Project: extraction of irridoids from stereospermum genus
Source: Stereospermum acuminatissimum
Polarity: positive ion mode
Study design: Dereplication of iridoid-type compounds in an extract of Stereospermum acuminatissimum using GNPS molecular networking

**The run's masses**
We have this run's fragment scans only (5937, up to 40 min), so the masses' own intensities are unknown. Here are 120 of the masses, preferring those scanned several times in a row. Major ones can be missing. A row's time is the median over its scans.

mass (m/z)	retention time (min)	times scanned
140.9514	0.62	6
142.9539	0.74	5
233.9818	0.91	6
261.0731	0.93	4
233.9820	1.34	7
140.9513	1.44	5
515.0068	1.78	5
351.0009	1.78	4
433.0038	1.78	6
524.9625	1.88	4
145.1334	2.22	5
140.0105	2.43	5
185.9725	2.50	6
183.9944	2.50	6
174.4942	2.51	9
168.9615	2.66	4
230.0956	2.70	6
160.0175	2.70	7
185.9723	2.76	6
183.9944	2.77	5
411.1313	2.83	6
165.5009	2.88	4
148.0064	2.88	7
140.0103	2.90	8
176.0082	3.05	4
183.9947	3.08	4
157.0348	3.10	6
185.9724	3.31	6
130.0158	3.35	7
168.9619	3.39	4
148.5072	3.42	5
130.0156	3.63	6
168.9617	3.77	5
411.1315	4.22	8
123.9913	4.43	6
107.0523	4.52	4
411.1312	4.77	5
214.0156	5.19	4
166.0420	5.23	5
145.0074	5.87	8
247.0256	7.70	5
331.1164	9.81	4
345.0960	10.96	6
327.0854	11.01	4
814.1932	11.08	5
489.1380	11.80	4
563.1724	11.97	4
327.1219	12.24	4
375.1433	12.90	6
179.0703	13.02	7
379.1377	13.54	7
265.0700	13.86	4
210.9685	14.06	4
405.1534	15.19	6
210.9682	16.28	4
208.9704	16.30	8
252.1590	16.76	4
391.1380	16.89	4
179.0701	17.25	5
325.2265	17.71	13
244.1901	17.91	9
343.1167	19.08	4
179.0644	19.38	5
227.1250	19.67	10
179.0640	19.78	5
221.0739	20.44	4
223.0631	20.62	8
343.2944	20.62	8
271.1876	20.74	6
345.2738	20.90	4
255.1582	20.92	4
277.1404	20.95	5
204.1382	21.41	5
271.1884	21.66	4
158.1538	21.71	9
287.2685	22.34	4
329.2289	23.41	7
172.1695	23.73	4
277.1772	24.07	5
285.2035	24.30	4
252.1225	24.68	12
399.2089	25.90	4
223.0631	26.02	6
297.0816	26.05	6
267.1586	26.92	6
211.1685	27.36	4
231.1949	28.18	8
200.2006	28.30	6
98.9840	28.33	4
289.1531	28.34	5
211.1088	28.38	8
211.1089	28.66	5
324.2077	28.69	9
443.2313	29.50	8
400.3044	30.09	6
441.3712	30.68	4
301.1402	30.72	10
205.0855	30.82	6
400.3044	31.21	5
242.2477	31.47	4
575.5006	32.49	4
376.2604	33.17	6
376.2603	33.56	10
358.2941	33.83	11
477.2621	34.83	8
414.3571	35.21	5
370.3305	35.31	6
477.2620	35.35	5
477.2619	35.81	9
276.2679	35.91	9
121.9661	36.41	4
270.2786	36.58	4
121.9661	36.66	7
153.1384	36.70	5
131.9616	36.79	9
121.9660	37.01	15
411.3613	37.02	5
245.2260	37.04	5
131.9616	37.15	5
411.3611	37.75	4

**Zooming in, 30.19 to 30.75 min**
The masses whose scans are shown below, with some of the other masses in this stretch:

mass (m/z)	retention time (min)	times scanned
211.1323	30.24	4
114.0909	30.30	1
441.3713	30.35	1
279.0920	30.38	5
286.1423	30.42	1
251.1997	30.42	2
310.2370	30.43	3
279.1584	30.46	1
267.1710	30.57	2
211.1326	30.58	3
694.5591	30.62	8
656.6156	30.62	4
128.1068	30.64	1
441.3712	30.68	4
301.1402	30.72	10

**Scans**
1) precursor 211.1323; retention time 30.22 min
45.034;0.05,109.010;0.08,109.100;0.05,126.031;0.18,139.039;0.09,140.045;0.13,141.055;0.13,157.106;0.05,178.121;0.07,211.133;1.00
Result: Ion formula C12H19O3+; adduct and structure open.

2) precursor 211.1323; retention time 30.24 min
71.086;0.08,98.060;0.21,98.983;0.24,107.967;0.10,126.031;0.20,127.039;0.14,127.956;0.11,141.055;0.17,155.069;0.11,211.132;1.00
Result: By mass alone: 141.055 C7H9O3+, 127.039 C6H7O3+, 71.086 C5H11+.

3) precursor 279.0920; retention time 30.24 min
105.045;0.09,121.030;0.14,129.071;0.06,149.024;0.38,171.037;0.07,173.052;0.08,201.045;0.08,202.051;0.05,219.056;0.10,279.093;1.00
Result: Tentative composition C18H16OP+.

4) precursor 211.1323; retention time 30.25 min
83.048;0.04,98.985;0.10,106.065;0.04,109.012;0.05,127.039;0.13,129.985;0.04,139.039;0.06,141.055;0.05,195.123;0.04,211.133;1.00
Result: Ion formula C12H19O3+; adduct and structure open.

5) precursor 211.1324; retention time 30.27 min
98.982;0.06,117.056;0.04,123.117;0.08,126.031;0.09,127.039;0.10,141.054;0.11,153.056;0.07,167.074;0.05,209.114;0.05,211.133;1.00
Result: Tentative composition C12H19O3+.

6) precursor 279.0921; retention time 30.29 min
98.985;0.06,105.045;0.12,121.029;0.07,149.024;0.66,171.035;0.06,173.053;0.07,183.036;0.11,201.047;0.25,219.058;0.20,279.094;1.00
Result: Ion formula C18H16OP+; adduct and structure open.

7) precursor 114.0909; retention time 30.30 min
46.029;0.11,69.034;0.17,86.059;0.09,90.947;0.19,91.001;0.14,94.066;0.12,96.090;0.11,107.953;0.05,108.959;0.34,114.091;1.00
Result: Ion C6H12NO+, likely [M+H]+ of C6H11NO; structure open.

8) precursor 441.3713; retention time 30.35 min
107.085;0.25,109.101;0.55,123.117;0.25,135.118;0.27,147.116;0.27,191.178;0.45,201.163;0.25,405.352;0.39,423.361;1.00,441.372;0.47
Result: Ion formula C30H49O2+; adduct and structure open. Confidence 1.00. Likely class: Prenol lipids.
Peak formulas, by exact mass: 107.085: C8H11+; 109.101: C8H13+; 123.117: C9H15+; 147.116: C11H15+; 201.163: C15H21+; 405.352: C30H45+ (loss of 2 H2O); 423.361: C30H47O+ (loss of H2O); 441.372: C30H49O2+ (precursor)

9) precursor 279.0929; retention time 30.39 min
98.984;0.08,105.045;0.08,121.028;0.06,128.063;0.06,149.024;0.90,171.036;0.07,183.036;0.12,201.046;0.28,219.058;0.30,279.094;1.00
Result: Tentative composition C18H16OP+.

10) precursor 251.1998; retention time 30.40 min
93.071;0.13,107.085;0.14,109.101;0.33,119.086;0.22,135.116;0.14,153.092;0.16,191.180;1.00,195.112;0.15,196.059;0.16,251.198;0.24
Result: Ion formula C16H27O2+; adduct and structure open. Confidence 1.00.
Peak formulas, by exact mass: 107.085: C8H11+; 109.101: C8H13+; 119.086: C9H11+; 135.116: C10H15+; 153.092: C9H13O2+ (loss of C7H14); 191.180: C14H23+ (loss of C2H4O2); 251.198: C16H27O2+ (precursor)
Structure candidates for C16H26O2 [M+H]+, most likely first: Sclareolide, CC1(C)CCCC2(C)C1CCC1(C)OC(=O)CC12, p=0.14; CC(=O)OC(C)C=CC1C(C)=CCC(C)C1(C)C, p=0.11; C=C1CCC(C)C(C)(C)C1C=CC(C)OC(C)=O, p=0.05; not listed, p=0.70

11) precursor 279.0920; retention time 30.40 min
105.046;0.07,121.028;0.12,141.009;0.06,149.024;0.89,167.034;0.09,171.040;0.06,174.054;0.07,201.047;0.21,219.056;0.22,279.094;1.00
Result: Tentative composition C18H16OP+. Much of the strong signal is not assigned to this ion.

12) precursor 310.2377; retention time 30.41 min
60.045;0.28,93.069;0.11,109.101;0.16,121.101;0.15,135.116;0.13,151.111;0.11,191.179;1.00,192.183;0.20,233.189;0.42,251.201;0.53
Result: Ion formula C18H32NO3+; adduct and structure open. This scan alone may not settle the call. Confidence 0.91.
Peak formulas, by exact mass: 60.045: C2H6NO+; 93.069: C7H9+; 109.101: C8H13+; 121.101: C9H13+; 135.116: C10H15+; 151.111: C10H15O+; 191.179: C14H23+; 251.201: C16H27O2+ (loss of C2H5NO)

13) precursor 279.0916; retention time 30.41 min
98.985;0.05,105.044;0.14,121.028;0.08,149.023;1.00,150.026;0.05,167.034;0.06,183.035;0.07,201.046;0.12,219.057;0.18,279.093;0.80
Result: Tentative composition C18H16OP+. This scan alone may not settle the call. Much of the strong signal is not assigned to this ion.

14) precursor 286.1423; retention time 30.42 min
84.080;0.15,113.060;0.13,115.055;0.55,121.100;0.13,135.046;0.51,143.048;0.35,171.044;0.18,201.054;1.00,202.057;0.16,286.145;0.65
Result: Tentatively Piperine, O=C(C=CC=Cc1ccc2c(c1)OCO2)N1CCCCC1 (C17H19NO3, [M+H]+). Confidence 0.56. Likely class: Benzodioxoles.
Peak formulas, by exact mass: 84.080: C5H10N+; 113.060: C6H9O2+; 115.055: C9H7+; 171.044: C11H7O2+; 201.054: C12H9O3+ (loss of C5H11N); 286.145: C17H20NO3+ (precursor)
Structure candidates for C17H19NO3 [M+H]+, most likely first: Piperine, O=C(C=CC=Cc1ccc2c(c1)OCO2)N1CCCCC1, p=0.56; not listed, p=0.44

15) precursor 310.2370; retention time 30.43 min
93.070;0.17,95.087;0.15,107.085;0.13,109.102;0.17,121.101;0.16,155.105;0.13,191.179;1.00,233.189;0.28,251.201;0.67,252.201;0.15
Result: Ion formula C18H32NO3+; adduct and structure open. This scan alone may not settle the call. Confidence 0.95.
Peak formulas, by exact mass: 93.070: C7H9+; 107.085: C8H11+; 109.102: C8H13+; 121.101: C9H13+; 191.179: C14H23+; 251.201: C16H27O2+ (loss of C2H5NO)

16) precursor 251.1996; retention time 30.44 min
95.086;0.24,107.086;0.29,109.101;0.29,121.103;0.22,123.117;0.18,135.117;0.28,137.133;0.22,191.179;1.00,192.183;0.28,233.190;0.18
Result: Likely Sclareolide, CC1(C)CCCC2(C)C1CCC1(C)OC(=O)CC12 (C16H26O2, [M+H]+). Confidence 0.70.
Peak formulas, by exact mass: 95.086: C7H11+; 107.086: C8H11+; 109.101: C8H13+; 123.117: C9H15+; 135.117: C10H15+; 137.133: C10H17+; 191.179: C14H23+ (loss of C2H4O2); 233.190: C16H25O+ (loss of H2O)
Structure candidates for C16H26O2 [M+H]+, most likely first: Sclareolide, CC1(C)CCCC2(C)C1CCC1(C)OC(=O)CC12, p=0.70; CC1CCC2C(C)(C)CCCC23CC(=O)OC13C, p=0.04; CC1CC2C(C)(C)CCCC2(C)C2CC(=O)OC12, p=0.04; CC1CCCC2(C)C1CCC(C)C21CCC(=O)O1, p=0.03; not listed, p=0.19

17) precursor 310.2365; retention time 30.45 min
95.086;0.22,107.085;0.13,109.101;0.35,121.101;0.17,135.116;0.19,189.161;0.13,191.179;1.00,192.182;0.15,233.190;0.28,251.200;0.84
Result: Ion formula C18H32NO3+; adduct and structure open. Confidence 0.97.
Peak formulas, by exact mass: 95.086: C7H11+; 107.085: C8H11+; 109.101: C8H13+; 121.101: C9H13+; 191.179: C14H23+; 233.190: C16H25O+ (loss of C2H7NO2)

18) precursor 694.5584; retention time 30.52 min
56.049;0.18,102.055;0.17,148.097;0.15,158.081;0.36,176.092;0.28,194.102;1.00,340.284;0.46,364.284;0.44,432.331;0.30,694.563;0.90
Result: Tentative formulas, best first: C41H76NO7+, score 0.82. Top candidate: [M+H]+ of C41H75NO7. If C41H76NO7+: peaks explained: 432.331 C23H46NO6+, 364.284 C22H38NO3+, 340.284 C20H38NO3+, 194.102 C7H16NO5+, 176.092 C7H14NO4+, 158.081 C7H12NO3+, 148.097 C6H14NO3+, 102.055 C4H8NO2+, 56.049 C3H6N+.

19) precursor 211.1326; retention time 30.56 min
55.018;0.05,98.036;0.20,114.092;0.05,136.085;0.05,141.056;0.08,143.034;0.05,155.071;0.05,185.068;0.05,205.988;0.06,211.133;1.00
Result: Tentative composition C12H19O3+.

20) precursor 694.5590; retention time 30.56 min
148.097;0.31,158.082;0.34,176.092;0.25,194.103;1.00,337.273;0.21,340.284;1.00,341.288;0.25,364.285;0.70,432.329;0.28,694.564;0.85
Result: Tentative formulas, best first: C41H76NO7+, score 0.88. Top candidate: [M+H]+ of C41H75NO7. If C41H76NO7+: assigned product ions: 364.285 C22H38NO3+, 340.284 C20H38NO3+, 337.273 C21H37O3+, 194.103 C7H16NO5+, 176.092 C7H14NO4+, 158.082 C7H12NO3+, 148.097 C6H14NO3+.

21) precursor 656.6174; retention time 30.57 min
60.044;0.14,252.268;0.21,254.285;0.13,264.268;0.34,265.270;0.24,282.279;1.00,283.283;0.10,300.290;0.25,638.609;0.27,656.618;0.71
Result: Ion C40H82NO5+, likely [M+H]+ of C40H81NO5; structure open. Confidence 0.94. Likely class: Sphingolipids.
Peak formulas, by exact mass: 60.044: C2H6NO+; 252.268: C17H34N+; 254.285: C17H36N+; 264.268: C18H34N+; 282.279: C18H36NO+; 300.290: C18H38NO2+; 638.609: C40H80NO4+ (loss of H2O); 656.618: C40H82NO5+ (precursor)

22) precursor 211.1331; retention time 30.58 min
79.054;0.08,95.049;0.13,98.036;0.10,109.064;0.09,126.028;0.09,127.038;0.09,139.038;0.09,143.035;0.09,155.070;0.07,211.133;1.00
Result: Ion formula C12H19O3+; adduct and structure open. This scan alone may not settle the call.

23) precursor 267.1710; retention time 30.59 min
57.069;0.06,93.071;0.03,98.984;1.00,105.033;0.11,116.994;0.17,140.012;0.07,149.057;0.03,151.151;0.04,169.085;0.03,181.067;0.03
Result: Tentatively Tributyl phosphate, CCCCOP(=O)(OCCCC)OCCCC (C12H27O4P, [M+H]+). Confidence 0.56. Likely class: Organic phosphoric acids and derivatives.
Peak formulas, by exact mass: 57.069: C4H9+; 98.984: H4O4P+
Structure candidates for C12H27O4P [M+H]+, most likely first: Tributyl phosphate, CCCCOP(=O)(OCCCC)OCCCC, p=0.56; Triisobutyl phosphate, CC(C)COP(=O)(OCC(C)C)OCC(C)C, p=0.06; not listed, p=0.38

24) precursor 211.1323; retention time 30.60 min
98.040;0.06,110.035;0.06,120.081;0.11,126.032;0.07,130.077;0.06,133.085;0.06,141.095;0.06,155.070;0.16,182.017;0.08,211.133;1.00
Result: Precursor loses C4H8 to 155.070. By mass alone: 155.070 C8H11O3+.

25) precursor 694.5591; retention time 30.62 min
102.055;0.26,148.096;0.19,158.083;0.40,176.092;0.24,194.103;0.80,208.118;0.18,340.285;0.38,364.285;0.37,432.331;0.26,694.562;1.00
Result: By mass alone: 102.055 C4H8NO2+.

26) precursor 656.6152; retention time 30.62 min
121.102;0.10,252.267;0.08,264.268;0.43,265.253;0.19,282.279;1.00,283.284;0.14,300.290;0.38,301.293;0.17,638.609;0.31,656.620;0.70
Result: Ion C40H82NO5+, likely [M+H]+ of C40H81NO5; structure open. Confidence 0.94.
Peak formulas, by exact mass: 121.102: C9H13+; 264.268: C18H34N+; 265.253: C18H33O+; 282.279: C18H36NO+; 300.290: C18H38NO2+; 638.609: C40H80NO4+ (loss of H2O); 656.620: C40H82NO5+ (precursor)

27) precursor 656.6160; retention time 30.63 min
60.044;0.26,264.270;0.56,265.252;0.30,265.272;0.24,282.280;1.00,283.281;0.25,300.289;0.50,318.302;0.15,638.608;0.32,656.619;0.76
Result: Ion C40H82NO5+, likely [M+H]+ of C40H81NO5; structure open. Confidence 0.96.
Peak formulas, by exact mass: 60.044: C2H6NO+; 265.252: C18H33O+; 282.280: C18H36NO+; 300.289: C18H38NO2+; 638.608: C40H80NO4+ (loss of H2O); 656.619: C40H82NO5+ (precursor)

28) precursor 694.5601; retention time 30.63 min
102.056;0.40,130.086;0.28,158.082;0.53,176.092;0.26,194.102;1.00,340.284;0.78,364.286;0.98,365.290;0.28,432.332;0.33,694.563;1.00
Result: By mass alone: 130.086 C6H12NO2+.

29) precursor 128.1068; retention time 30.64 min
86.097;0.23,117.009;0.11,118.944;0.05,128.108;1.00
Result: Ion C7H14NO+, likely [M+H]+ of C7H13NO; structure open. Confidence 0.94.
Peak formulas, by exact mass: 86.097: C5H12N+ (loss of C2H2O); 128.108: C7H14NO+ (precursor)
Structure candidates for C7H13NO [M+H]+, most likely first: 1-acetylpiperidine, CC(=O)N1CCCCC1, p=0.30; not listed, p=0.70

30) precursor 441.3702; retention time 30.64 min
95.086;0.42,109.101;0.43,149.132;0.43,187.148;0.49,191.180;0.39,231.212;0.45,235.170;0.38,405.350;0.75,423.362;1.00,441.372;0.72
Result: Ion C30H49O2+, likely [M+H]+ of C30H48O2; structure open. Confidence 0.83. Likely class: Prenol lipids.
Peak formulas, by exact mass: 95.086: C7H11+; 109.101: C8H13+; 149.132: C11H17+; 187.148: C14H19+; 191.180: C14H23+; 231.212: C17H27+; 235.170: C15H23O2+; 423.362: C30H47O+ (loss of H2O); 441.372: C30H49O2+ (precursor)

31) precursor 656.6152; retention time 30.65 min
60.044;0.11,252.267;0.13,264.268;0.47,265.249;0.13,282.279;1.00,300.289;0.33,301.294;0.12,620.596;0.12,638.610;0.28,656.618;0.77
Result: Ion C40H82NO5+, likely [M+H]+ of C40H81NO5; structure open. Confidence 0.93.
Peak formulas, by exact mass: 60.044: C2H6NO+; 264.268: C18H34N+; 282.279: C18H36NO+; 300.289: C18H38NO2+; 620.596: C40H78NO3+ (loss of 2 H2O); 638.610: C40H80NO4+ (loss of H2O); 656.618: C40H82NO5+ (precursor)

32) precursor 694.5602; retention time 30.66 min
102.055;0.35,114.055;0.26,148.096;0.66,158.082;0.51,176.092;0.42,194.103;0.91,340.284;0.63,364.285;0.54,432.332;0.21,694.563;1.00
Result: By mass alone: 158.082 C7H12NO3+, 148.096 C6H14NO3+, 114.055 C5H8NO2+, 102.055 C4H8NO2+.

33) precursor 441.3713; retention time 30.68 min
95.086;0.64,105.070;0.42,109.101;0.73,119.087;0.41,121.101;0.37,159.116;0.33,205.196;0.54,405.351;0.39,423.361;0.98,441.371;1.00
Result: Ion formula C30H49O2+; adduct and structure open. Confidence 1.00.
Peak formulas, by exact mass: 95.086: C7H11+; 105.070: C8H9+; 109.101: C8H13+; 119.087: C9H11+; 121.101: C9H13+; 159.116: C12H15+; 205.196: C15H25+; 405.351: C30H45+ (loss of 2 H2O); 423.361: C30H47O+ (loss of H2O); 441.371: C30H49O2+ (precursor)

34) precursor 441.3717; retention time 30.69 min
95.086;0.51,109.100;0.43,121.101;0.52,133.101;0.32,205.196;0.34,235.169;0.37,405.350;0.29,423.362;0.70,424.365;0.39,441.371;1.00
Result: Ion formula C30H49O2+; adduct and structure open. Confidence 1.00. Likely class: Prenol lipids.
Peak formulas, by exact mass: 95.086: C7H11+; 109.100: C8H13+; 121.101: C9H13+; 133.101: C10H13+; 205.196: C15H25+; 235.169: C15H23O2+; 423.362: C30H47O+ (loss of H2O); 441.371: C30H49O2+ (precursor)

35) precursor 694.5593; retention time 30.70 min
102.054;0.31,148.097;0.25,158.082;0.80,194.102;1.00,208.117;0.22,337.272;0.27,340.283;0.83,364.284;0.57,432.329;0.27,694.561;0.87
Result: By mass alone: 158.082 C7H12NO3+, 148.097 C6H14NO3+, 102.054 C4H8NO2+.

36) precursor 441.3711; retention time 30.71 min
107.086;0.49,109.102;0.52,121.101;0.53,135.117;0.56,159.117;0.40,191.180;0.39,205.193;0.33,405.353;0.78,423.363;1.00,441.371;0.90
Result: Ion formula C30H49O2+; adduct and structure open. Confidence 1.00.
Peak formulas, by exact mass: 107.086: C8H11+; 109.102: C8H13+; 121.101: C9H13+; 135.117: C10H15+; 159.117: C12H15+; 191.180: C14H23+; 405.353: C30H45+ (loss of 2 H2O); 423.363: C30H47O+ (loss of H2O); 441.371: C30H49O2+ (precursor)

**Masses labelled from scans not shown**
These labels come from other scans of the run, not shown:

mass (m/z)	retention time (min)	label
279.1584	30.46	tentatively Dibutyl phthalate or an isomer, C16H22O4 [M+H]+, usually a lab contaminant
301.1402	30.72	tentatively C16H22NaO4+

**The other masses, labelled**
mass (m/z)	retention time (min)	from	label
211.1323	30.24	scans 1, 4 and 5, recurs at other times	probably C12H19O3+ (perhaps background, or a peak's tail)
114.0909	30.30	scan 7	probably C6H11NO [M+H]+
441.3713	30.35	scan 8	C30H49O2+
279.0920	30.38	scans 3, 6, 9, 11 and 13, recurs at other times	tentatively C18H16OP+ (perhaps background, or a peak's tail)
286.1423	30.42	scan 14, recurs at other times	tentatively Piperine, C17H19NO3 [M+H]+ (perhaps background, or a peak's tail)
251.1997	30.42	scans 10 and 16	likely Sclareolide, C16H26O2 [M+H]+
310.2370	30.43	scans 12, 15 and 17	probably C18H32NO3+
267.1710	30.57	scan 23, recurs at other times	tentatively Tributyl phosphate, C12H27O4P [M+H]+, usually a lab contaminant (perhaps background, or a peak's tail)
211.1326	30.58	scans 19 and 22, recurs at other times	tentatively C12H19O3+ (perhaps background, or a peak's tail)
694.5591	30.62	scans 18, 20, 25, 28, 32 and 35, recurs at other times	unlabelled (perhaps background, or a peak's tail)
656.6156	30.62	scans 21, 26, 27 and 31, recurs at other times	probably C40H81NO5 [M+H]+ (perhaps background, or a peak's tail)
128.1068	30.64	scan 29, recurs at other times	probably C7H13NO [M+H]+ (perhaps background, or a peak's tail)
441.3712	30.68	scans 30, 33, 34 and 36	probably C30H48O2 [M+H]+